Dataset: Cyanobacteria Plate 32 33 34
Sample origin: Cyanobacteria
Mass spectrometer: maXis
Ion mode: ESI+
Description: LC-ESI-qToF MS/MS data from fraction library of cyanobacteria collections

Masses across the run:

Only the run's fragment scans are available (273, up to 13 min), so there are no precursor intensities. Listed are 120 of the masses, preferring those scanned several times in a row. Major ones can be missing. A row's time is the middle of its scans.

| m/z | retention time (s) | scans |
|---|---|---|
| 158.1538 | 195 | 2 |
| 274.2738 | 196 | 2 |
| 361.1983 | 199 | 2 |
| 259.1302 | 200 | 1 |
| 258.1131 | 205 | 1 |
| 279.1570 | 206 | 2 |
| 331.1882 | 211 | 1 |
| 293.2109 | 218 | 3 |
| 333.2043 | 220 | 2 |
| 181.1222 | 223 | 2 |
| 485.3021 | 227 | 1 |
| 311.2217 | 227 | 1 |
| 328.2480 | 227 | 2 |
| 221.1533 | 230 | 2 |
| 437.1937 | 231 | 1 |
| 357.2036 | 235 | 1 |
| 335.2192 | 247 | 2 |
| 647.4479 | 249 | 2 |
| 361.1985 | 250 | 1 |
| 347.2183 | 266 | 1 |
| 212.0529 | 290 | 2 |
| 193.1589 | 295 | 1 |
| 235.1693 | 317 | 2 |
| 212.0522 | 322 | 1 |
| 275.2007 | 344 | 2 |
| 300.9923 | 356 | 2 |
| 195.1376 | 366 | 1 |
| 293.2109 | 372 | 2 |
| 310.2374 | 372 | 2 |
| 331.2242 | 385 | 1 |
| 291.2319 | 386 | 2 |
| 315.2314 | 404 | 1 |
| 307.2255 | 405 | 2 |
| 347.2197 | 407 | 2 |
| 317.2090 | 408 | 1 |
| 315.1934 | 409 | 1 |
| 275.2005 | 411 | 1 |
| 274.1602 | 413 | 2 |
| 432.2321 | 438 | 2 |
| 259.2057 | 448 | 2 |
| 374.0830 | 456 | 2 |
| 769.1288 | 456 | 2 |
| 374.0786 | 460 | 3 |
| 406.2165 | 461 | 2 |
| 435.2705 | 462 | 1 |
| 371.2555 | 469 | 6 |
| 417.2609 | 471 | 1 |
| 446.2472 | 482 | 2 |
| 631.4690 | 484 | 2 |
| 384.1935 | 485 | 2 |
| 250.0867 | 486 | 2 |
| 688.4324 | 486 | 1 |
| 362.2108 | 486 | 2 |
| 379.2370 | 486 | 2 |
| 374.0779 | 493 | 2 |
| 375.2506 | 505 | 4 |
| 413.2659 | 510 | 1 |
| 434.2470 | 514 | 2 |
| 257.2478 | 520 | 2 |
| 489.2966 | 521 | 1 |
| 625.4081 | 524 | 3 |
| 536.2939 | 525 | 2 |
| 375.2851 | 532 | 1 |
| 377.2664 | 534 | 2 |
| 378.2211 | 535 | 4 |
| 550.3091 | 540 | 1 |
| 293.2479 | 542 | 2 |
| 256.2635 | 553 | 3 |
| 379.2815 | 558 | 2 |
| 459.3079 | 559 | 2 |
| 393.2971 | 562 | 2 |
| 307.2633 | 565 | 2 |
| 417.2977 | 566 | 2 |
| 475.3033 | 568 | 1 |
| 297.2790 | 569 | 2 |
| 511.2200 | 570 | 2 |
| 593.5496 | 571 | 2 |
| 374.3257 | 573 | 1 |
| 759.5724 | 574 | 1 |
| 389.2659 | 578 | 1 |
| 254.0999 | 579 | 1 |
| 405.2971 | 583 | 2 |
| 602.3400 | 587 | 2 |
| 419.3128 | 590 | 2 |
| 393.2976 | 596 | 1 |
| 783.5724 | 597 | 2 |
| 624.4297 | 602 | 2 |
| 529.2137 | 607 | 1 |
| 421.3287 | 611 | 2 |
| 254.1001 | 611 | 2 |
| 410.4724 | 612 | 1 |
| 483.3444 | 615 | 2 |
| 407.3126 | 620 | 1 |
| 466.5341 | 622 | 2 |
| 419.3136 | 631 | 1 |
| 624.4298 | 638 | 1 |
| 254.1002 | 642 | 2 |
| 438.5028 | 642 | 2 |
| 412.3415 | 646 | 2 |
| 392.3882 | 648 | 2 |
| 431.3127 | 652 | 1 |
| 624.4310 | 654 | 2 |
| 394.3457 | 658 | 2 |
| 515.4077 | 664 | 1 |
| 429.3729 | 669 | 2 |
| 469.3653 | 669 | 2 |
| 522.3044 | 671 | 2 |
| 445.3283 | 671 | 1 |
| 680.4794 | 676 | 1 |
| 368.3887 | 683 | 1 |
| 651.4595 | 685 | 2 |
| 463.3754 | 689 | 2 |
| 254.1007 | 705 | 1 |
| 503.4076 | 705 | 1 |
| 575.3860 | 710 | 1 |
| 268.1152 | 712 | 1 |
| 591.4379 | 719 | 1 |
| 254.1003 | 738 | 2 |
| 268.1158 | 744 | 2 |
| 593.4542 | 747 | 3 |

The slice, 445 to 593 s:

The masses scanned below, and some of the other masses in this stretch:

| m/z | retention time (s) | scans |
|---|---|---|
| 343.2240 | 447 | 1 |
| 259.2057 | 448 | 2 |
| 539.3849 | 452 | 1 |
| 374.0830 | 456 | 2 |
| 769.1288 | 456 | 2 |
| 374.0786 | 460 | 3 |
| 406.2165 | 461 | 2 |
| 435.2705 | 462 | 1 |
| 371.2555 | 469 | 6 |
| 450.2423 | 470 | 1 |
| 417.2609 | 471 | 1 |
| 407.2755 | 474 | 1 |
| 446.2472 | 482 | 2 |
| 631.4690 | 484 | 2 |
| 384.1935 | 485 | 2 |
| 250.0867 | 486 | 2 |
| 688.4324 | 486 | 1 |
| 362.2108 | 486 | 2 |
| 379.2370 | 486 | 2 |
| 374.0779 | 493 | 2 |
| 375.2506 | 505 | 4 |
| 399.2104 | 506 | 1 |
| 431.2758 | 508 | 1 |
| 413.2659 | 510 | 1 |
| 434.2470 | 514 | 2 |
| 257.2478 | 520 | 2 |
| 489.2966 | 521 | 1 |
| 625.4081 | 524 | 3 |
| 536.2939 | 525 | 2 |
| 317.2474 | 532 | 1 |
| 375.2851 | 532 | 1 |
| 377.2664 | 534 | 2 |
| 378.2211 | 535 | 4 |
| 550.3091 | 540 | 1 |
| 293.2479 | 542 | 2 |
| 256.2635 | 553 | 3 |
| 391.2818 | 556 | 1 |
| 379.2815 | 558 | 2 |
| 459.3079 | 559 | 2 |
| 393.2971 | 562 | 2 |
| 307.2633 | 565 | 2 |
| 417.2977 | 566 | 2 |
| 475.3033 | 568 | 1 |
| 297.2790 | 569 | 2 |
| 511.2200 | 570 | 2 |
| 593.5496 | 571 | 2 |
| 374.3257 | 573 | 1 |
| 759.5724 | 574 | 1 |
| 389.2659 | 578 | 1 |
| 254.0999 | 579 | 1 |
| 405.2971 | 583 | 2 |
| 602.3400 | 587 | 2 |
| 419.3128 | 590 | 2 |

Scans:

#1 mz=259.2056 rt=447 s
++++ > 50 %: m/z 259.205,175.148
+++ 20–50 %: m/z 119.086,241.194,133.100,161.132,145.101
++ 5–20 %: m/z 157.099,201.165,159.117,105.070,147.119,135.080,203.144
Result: Composition C18H27O+; not identified further. Likely class: Prenol lipids.
Annotated peaks: 259.205 C18H27O+ precursor; 241.194 C18H25+ (loss of H2O); 203.144 C14H19O+ (loss of C4H8); 201.165 C15H21+ (loss of C3H6O); 175.148 C13H19+ (loss of C5H8O); 161.132 C12H17+ (loss of C6H10O); 159.117 C12H15+; 145.101 C11H13+; 135.080 C9H11O+; 119.086 C9H11+; 105.070 C8H9+

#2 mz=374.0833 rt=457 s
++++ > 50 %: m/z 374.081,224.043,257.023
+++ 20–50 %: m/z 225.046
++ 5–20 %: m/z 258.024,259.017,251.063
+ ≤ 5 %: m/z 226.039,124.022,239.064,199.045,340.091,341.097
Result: Composition C16H21ClNO5S+; not identified further.
Annotated peaks: 374.081 C16H21ClNO5S+ precursor; 259.017 C11H12ClO3S+; 239.064 C13H16ClS+; 124.022 C6H6NS+

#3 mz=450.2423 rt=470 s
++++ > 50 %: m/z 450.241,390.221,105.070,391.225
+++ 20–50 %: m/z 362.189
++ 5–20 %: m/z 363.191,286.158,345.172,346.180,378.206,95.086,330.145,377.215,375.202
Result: Precursor loses C2H4O2 to 390.221. Fragments with one fitting formula: 105.070 C8H9+, 95.086 C7H11+. Formula: undetermined. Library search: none.

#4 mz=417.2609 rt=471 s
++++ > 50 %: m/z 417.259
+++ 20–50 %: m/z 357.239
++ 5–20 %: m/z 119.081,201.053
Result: Composition C23H38NaO5+; not identified further.
Annotated peaks: 417.259 C23H38NaO5+ precursor; 357.239 C21H34NaO3+ (loss of C2H4O2)
Ranked candidates for C23H38O5 [M+Na]+: C=C(CC(=O)C(C)CCCC1(CO)OC1CCC(C)=CCOC(C)=O)C(C)C, p=22%; CC(=O)OCC=C(C)CCC1OC1(CO)CCCC(C)C(=O)C=C(C)C(C)C, p=9%; COC1CC2(CCC3(O2)C(C)CC(OC(C)=O)C2C(C)(C)CCCC23C)CO1, p=8%; not listed, p=61%

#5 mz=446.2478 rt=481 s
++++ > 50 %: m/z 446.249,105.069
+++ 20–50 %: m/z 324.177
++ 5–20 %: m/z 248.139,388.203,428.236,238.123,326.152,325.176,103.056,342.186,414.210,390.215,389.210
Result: Precursor loses H2O to 428.236. Fragments with one fitting formula: 105.069 C8H9+. Formula: undetermined. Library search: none.

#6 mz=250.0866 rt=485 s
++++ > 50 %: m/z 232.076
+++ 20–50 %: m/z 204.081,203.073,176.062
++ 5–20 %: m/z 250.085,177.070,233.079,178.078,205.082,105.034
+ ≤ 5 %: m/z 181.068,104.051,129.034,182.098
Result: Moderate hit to 2-Cyano-3,3-diphenylacrylic acid, C(=O)(O)C(C#N)=C(c1ccccc1)c1ccccc1; C16H11NO2 as [M+H]+. The formula is firmer than the structure.
Annotated peaks: 250.085 C16H12NO2+ precursor; 232.076 C16H10NO+ (loss of H2O); 204.081 C15H10N+ (loss of CH2O2); 203.073 C15H9N+•; 177.070 C14H9+ (loss of C2H3NO2); 176.062 C14H8+•; 105.034 C7H5O+

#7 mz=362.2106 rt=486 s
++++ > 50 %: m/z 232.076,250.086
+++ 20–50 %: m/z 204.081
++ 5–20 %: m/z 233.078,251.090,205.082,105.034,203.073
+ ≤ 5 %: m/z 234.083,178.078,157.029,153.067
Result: Neutral formula C24H27NO2 ([M+H]+); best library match Octocrylene, SMILES c1ccc(C(=C(C#N)C(=O)OCC(CC)CCCC)c2ccccc2)cc1. (Benzenoids > Benzene and substituted derivatives).
Annotated peaks: 250.086 C16H12NO2+ from *OC(=O)C(C#N)=C(c1ccccc1)c1ccccc1; 232.076 C16H10NO+ from *C(=O)C(C#N)=C(c1ccccc1)c1ccccc1; 204.081 C15H10N+ from *C(C#N)=C(c1ccccc1)c1ccccc1

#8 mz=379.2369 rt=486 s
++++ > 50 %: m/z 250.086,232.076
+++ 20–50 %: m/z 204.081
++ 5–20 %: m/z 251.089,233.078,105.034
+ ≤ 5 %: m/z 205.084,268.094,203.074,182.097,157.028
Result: Comes out with scan 7, and the two masses fit one molecule, C24H27NO2, as [M+H]+ there and [M+NH4]+ here. Best structure, with high confidence: Octocrylene, CCCCC(CC)COC(=O)C(C#N)=C(c1ccccc1)c1ccccc1 (C24H27NO2, [M+NH4]+). Likely class: Benzene and substituted derivatives.
Annotated peaks: 250.086 C16H12NO2+ from *OC(=O)C(C#N)=C(c1ccccc1)c1ccccc1; 204.081 C15H10N+ from *C(C#N)=C(c1ccccc1)c1ccccc1; 105.034 C7H5O+
Ranked candidates for C24H27NO2 [M+NH4]+: Octocrylene, CCCCC(CC)COC(=O)C(C#N)=C(c1ccccc1)c1ccccc1, p=92%; not listed, p=8%

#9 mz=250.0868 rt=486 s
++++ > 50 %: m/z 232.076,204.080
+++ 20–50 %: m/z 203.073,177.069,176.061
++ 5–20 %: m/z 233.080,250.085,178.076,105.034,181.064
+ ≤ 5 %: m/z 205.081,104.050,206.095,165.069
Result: Level 3: C16H11NO2 | [M+H]+ | 2-Cyano-3,3-diphenylacrylic acid or isomer | N#CC(C(=O)O)=C(c1ccccc1)c1ccccc1.
Annotated peaks: 250.085 C16H12NO2+ precursor; 232.076 C16H10NO+ (loss of H2O); 204.080 C15H10N+ (loss of CH2O2); 203.073 C15H9N+•; 177.069 C14H9+ (loss of C2H3NO2); 176.061 C14H8+•; 105.034 C7H5O+

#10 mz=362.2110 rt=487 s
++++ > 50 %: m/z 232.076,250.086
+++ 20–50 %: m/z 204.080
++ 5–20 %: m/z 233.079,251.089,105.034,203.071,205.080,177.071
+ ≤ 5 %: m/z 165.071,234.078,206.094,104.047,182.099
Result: Level 2: Octocrylene | C24H27NO2 | [M+H]+ | CCCCC(CC)COC(=O)C(C#N)=C(c1ccccc1)c1ccccc1. Class: Benzenoids / Benzene and substituted derivatives.
Annotated peaks: 250.086 C16H12NO2+ from *OC(=O)C(C#N)=C(c1ccccc1)c1ccccc1; 232.076 C16H10NO+ from *C(=O)C(C#N)=C(c1ccccc1)c1ccccc1; 204.080 C15H10N+ from *C(C#N)=C(c1ccccc1)c1ccccc1

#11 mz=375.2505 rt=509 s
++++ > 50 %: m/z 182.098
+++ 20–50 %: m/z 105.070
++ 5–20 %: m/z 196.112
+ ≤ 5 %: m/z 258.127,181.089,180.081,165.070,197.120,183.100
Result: Fragments with one fitting formula: 105.070 C8H9+. Candidate ion formulas, none certain: C18H35N2O6+ 0.21. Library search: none.

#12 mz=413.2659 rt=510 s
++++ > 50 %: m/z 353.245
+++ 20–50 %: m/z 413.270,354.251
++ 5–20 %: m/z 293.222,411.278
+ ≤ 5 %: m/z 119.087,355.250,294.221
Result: Composition C24H38NaO4+; not identified further.
Annotated peaks: 413.270 C24H38NaO4+ precursor; 353.245 C22H34NaO2+ (loss of C2H4O2)
Ranked candidates for C24H38O4 [M+Na]+: CC(=O)OC1CC2C(C)(C)CCCC2(C)C23CCC(C)(C2)C(OC(C)=O)CC13, p=12%; Larixyl acetate, C=CC(C)(CCC1C(=C)CC(OC(C)=O)C2C(C)(C)CCCC12C)OC(C)=O, p=3%; not listed, p=85%

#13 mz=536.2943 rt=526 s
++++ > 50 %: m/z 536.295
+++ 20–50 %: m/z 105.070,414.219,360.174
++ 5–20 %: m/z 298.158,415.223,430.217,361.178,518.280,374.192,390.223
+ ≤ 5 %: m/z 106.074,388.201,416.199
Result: Fragments with one fitting formula: 105.070 C8H9+. Candidate ion formulas, none certain: C31H42N3O3S+ 0.25. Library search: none.

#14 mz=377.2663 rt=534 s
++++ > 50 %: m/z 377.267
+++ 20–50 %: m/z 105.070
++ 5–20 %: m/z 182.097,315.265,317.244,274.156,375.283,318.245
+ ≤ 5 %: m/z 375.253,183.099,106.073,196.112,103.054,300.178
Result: Precursor loses C2H4O2 to 317.244. Fragments with one fitting formula: 105.070 C8H9+, 103.054 C8H7+. Formula: undetermined. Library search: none.

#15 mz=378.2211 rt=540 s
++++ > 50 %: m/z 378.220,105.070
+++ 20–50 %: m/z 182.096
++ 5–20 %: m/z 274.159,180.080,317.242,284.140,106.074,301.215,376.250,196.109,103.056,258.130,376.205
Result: Tentatively 4-(1-phenylethyl)-N-[4-(1-phenylethyl)phenyl]aniline, CC(c1ccccc1)c1ccc(Nc2ccc(C(C)c3ccccc3)cc2)cc1 (C28H27N, [M+H]+). This scan alone may not settle the call.
Annotated peaks: 378.220 C28H28N+ precursor; 274.159 C20H20N+; 182.096 C13H12N+; 180.080 C13H10N+; 105.070 C8H9+
Ranked candidates for C28H27N [M+H]+: 4-(1-phenylethyl)-N-[4-(1-phenylethyl)phenyl]aniline, CC(c1ccccc1)c1ccc(Nc2ccc(C(C)c3ccccc3)cc2)cc1, p=60%; not listed, p=40%

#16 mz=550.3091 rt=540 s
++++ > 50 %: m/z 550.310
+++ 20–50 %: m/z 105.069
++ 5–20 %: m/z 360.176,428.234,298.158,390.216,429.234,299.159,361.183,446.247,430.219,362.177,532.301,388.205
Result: Fragments with one fitting formula: 105.069 C8H9+. Candidate ion formulas, none certain: C32H44N3O3S+ 0.12. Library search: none.

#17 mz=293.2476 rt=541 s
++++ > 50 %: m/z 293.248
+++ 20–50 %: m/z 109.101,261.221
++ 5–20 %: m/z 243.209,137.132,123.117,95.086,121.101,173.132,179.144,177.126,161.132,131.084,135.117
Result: Tentatively the lipid FA 18:3 methyl ester (C19H32O2, [M+H]+).
Annotated peaks: 293.248 C19H33O2+ precursor; 261.221 C18H29O+ (loss of CH4O); 243.209 C18H27+; 179.144 C12H19O+; 161.132 C12H17+; 137.132 C10H17+; 135.117 C10H15+; 131.084 C10H11+; 123.117 C9H15+; 121.101 C9H13+; 109.101 C8H13+; 95.086 C7H11+

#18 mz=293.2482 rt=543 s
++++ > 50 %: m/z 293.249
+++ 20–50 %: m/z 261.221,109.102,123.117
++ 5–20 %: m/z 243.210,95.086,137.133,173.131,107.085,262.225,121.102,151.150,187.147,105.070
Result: Tentatively the lipid FA 18:3 methyl ester (C19H32O2, [M+H]+).
Annotated peaks: 293.249 C19H33O2+ precursor; 261.221 C18H29O+ (loss of CH4O); 243.210 C18H27+; 137.133 C10H17+; 123.117 C9H15+; 121.102 C9H13+; 109.102 C8H13+; 107.085 C8H11+; 105.070 C8H9+; 95.086 C7H11+

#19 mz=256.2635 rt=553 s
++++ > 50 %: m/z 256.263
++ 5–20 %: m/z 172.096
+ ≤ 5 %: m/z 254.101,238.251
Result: Tentative composition C16H34NO+.

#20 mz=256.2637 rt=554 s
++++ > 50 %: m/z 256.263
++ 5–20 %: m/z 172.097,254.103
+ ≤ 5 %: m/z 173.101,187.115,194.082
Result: Tentative composition C16H34NO+.

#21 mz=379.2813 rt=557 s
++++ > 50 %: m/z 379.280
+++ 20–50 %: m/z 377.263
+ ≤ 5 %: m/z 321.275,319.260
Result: Composition C21H40NaO4+; not identified further. This scan alone may not settle the call.

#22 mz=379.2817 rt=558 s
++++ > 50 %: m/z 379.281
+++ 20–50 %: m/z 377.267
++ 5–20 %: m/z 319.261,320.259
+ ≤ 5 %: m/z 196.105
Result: Likely formula C21H40O4 ([M+Na]+, ion C21H40NaO4+).

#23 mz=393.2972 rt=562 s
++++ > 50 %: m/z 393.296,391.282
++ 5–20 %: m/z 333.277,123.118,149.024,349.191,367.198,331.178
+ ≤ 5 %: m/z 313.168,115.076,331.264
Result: Precursor loses C2H4O2 to 333.277. Fragments with one fitting formula: 123.118 C9H15+, 115.076 C6H11O2+. Candidate ion formulas, none certain: C22H42NaO4+ 0.09. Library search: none.

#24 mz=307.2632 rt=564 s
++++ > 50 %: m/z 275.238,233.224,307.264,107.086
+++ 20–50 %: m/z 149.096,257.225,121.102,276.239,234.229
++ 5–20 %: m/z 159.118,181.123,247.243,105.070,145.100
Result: Tentatively the lipid FA 19:3 methyl ester (C20H34O2, [M+H]+).
Annotated peaks: 307.264 C20H35O2+ precursor; 275.238 C19H31O+ (loss of CH4O); 257.225 C19H29+; 247.243 C18H31+ (loss of C2H4O2); 181.123 C11H17O2+; 159.118 C12H15+; 149.096 C10H13O+; 145.100 C11H13+; 121.102 C9H13+; 107.086 C8H11+; 105.070 C8H9+

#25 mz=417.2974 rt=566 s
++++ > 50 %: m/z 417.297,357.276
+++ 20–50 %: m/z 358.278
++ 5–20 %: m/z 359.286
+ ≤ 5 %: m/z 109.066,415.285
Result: Tentative composition C24H42NaO4+. Likely class: Prenol lipids.
Annotated peaks: 417.297 C24H42NaO4+ precursor; 357.276 C22H38NaO2+ (loss of C2H4O2); 109.066 C7H9O+

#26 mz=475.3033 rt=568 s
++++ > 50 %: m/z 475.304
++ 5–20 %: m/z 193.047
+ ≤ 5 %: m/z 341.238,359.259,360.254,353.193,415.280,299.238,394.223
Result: Tentative composition C26H44NaO6+.
Annotated peaks: 475.304 C26H44NaO6+ precursor; 415.280 C24H40NaO4+ (loss of C2H4O2); 359.259 C23H35O3+; 353.193 C17H30NaO6+; 299.238 C21H31O+; 193.047 C8H10NaO4+

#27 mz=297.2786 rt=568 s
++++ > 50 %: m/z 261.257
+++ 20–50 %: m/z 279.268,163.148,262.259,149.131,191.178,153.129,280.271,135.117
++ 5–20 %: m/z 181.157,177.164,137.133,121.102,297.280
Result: Composition C19H37O2+; not identified further.
Annotated peaks: 297.280 C19H37O2+ precursor; 279.268 C19H35O+ (loss of H2O); 261.257 C19H33+ (loss of 2 H2O); 163.148 C12H19+; 137.133 C10H17+; 135.117 C10H15+

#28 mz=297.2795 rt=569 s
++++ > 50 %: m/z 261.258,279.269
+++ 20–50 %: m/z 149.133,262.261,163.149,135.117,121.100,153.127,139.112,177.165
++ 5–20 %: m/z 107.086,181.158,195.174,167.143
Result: Composition C19H37O2+; not identified further.
Annotated peaks: 279.269 C19H35O+ (loss of H2O); 261.258 C19H33+ (loss of 2 H2O); 195.174 C13H23O+; 181.158 C12H21O+; 167.143 C11H19O+; 163.149 C12H19+; 153.127 C10H17O+; 149.133 C11H17+; 139.112 C9H15O+; 135.117 C10H15+; 121.100 C9H13+; 107.086 C8H11+

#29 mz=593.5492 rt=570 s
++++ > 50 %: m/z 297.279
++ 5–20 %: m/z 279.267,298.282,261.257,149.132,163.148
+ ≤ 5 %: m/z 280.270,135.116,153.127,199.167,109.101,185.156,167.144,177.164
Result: Composition C38H73O4+; not identified further.
Annotated peaks: 297.279 C19H37O2+; 279.267 C19H35O+; 261.257 C19H33+; 163.148 C12H19+; 149.132 C11H17+; 135.116 C10H15+

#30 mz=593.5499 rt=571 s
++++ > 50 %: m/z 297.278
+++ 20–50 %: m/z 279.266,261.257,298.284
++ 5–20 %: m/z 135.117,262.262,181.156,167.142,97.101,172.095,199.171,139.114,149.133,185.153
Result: Possibly a dimer of the ion at 297.278. Fragments with one fitting formula: 149.133 C11H17+, 135.117 C10H15+, 97.101 C7H13+. Formula: undetermined. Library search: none.

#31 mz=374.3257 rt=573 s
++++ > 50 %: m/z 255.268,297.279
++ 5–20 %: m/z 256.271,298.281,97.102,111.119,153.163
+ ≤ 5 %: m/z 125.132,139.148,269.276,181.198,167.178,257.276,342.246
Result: Tentative composition C21H44NO4+.
Annotated peaks: 297.279 C19H37O2+ (loss of C2H7NO2); 255.268 C17H35O+; 153.163 C11H21+; 139.148 C10H19+; 125.132 C9H17+; 97.102 C7H13+
Ranked candidates for C21H40O4 [M+NH4]+: methyl 17-acetyloxyoctadecanoate, COC(=O)CCCCCCCCCCCCCCCC(C)OC(C)=O, p=13%; methyl 6-acetyloxyoctadecanoate, CCCCCCCCCCCCC(CCCCC(=O)OC)OC(C)=O, p=6%; methyl 3-acetyloxy-16-methylheptadecanoate, COC(=O)CC(CCCCCCCCCCCCC(C)C)OC(C)=O, p=4%; not listed, p=77%

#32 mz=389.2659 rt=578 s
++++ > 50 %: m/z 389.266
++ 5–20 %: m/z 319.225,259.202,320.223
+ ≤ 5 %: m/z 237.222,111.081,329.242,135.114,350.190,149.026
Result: Precursor loses C2H4O2 to 329.242. Fragments with one fitting formula: 111.081 C7H11O+. Formula: undetermined. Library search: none.

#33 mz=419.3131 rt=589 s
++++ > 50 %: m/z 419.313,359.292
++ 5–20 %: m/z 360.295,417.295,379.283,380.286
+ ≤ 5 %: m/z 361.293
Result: Likely formula C24H44O4 ([M+Na]+, ion C24H44NaO4+). Likely class: Fatty Acyls.
Annotated peaks: 419.313 C24H44NaO4+ precursor; 359.292 C22H40NaO2+ (loss of C2H4O2)
Ranked candidates for C24H44O4 [M+Na]+: butyl (Z,12R)-12-acetyloxyoctadec-9-enoate, CCCCCCC(CC=CCCCCCCCC(=O)OCCCC)OC(C)=O, p=22%; C=C(CCCC(C)CCCC(C)CCCC(C)C)C(COC(C)=O)OC(C)=O, p=8%; 9-acetyloxydocos-13-enoic acid, CCCCCCCCC=CCCCC(CCCCCCCC(=O)O)OC(C)=O, p=4%; not listed, p=66%

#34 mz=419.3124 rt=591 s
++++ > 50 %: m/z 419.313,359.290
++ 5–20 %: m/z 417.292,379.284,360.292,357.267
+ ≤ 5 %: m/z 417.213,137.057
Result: Likely formula C24H44O4 ([M+Na]+, ion C24H44NaO4+). Likely class: Fatty Acyls.
Annotated peaks: 419.313 C24H44NaO4+ precursor; 359.290 C22H40NaO2+ (loss of C2H4O2); 137.057 C6H10NaO2+
Ranked candidates for C24H44O4 [M+Na]+: butyl (Z,12R)-12-acetyloxyoctadec-9-enoate, CCCCCCC(CC=CCCCCCCCC(=O)OCCCC)OC(C)=O, p=22%; C=C(CCCC(C)CCCC(C)CCCC(C)C)C(COC(C)=O)OC(C)=O, p=8%; 9-acetyloxydocos-13-enoic acid, CCCCCCCCC=CCCCC(CCCCCCCC(=O)O)OC(C)=O, p=4%; not listed, p=66%

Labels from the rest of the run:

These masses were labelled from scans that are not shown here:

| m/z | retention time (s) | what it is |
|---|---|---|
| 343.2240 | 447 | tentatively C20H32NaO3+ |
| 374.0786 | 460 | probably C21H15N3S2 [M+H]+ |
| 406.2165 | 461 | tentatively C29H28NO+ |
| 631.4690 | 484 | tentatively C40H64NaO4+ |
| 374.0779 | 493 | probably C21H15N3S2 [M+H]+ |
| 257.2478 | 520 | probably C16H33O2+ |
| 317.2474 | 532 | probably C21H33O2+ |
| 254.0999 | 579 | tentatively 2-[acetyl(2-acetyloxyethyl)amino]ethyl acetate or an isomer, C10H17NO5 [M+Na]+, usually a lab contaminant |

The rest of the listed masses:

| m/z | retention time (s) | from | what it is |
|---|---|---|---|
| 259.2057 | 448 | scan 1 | C18H27O+ |
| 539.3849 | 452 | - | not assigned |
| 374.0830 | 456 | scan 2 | C16H21ClNO5S+ |
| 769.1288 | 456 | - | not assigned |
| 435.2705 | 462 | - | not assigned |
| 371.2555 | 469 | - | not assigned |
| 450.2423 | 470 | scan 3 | not assigned |
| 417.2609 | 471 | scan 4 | C23H38NaO5+ |
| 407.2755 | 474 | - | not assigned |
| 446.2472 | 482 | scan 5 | not assigned |
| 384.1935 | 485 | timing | probably [M+Na]+ of the molecule that gives 362.2108 (putatively Octocrylene), usually a lab contaminant |
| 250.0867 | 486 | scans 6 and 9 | tentatively 2-Cyano-3,3-diphenylacrylic acid or an isomer, C16H11NO2 [M+H]+ |
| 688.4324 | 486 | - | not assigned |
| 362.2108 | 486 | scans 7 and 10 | putatively Octocrylene, C24H27NO2 [M+H]+, usually a lab contaminant |
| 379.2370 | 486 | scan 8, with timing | probably [M+NH4]+ of the molecule that gives 362.2108 (putatively Octocrylene), usually a lab contaminant |
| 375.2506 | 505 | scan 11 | not assigned |
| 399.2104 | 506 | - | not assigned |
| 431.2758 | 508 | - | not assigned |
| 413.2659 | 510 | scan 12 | C24H38NaO4+ |
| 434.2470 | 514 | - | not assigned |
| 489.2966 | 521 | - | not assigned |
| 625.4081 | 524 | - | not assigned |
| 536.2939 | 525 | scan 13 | not assigned |
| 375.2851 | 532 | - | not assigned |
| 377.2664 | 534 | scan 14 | not assigned |
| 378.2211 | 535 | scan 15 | tentatively 4-(1-phenylethyl)-N-[4-(1-phenylethyl)phenyl]aniline, C28H27N [M+H]+, usually a lab contaminant |
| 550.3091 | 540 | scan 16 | not assigned |
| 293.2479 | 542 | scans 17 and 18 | tentatively FA 18:3 methyl ester, C19H32O2 [M+H]+ |
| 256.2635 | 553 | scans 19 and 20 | tentatively C16H34NO+ |
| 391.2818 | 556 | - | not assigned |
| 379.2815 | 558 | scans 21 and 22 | probably C21H40O4 [M+Na]+ |
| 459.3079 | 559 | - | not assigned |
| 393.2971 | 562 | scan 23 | not assigned |
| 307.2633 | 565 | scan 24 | tentatively FA 19:3 methyl ester, C20H34O2 [M+H]+ |
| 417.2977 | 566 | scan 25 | tentatively C24H42NaO4+ |
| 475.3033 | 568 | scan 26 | tentatively C26H44NaO6+ |
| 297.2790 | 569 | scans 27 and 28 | C19H37O2+ |
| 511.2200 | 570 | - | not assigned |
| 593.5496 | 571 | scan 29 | C38H73O4+ |
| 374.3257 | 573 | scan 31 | tentatively C21H44NO4+ |
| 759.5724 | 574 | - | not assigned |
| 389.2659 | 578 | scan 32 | not assigned |
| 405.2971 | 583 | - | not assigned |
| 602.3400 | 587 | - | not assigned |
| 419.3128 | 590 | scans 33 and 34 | probably C24H44O4 [M+Na]+ |

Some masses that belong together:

- At 486 s, 3 masses probably come from one molecule, putatively Octocrylene (C24H27NO2), usually a lab contaminant: 362.2108 [M+H]+, 384.1935 [M+Na]+ and 379.2370 [M+NH4]+.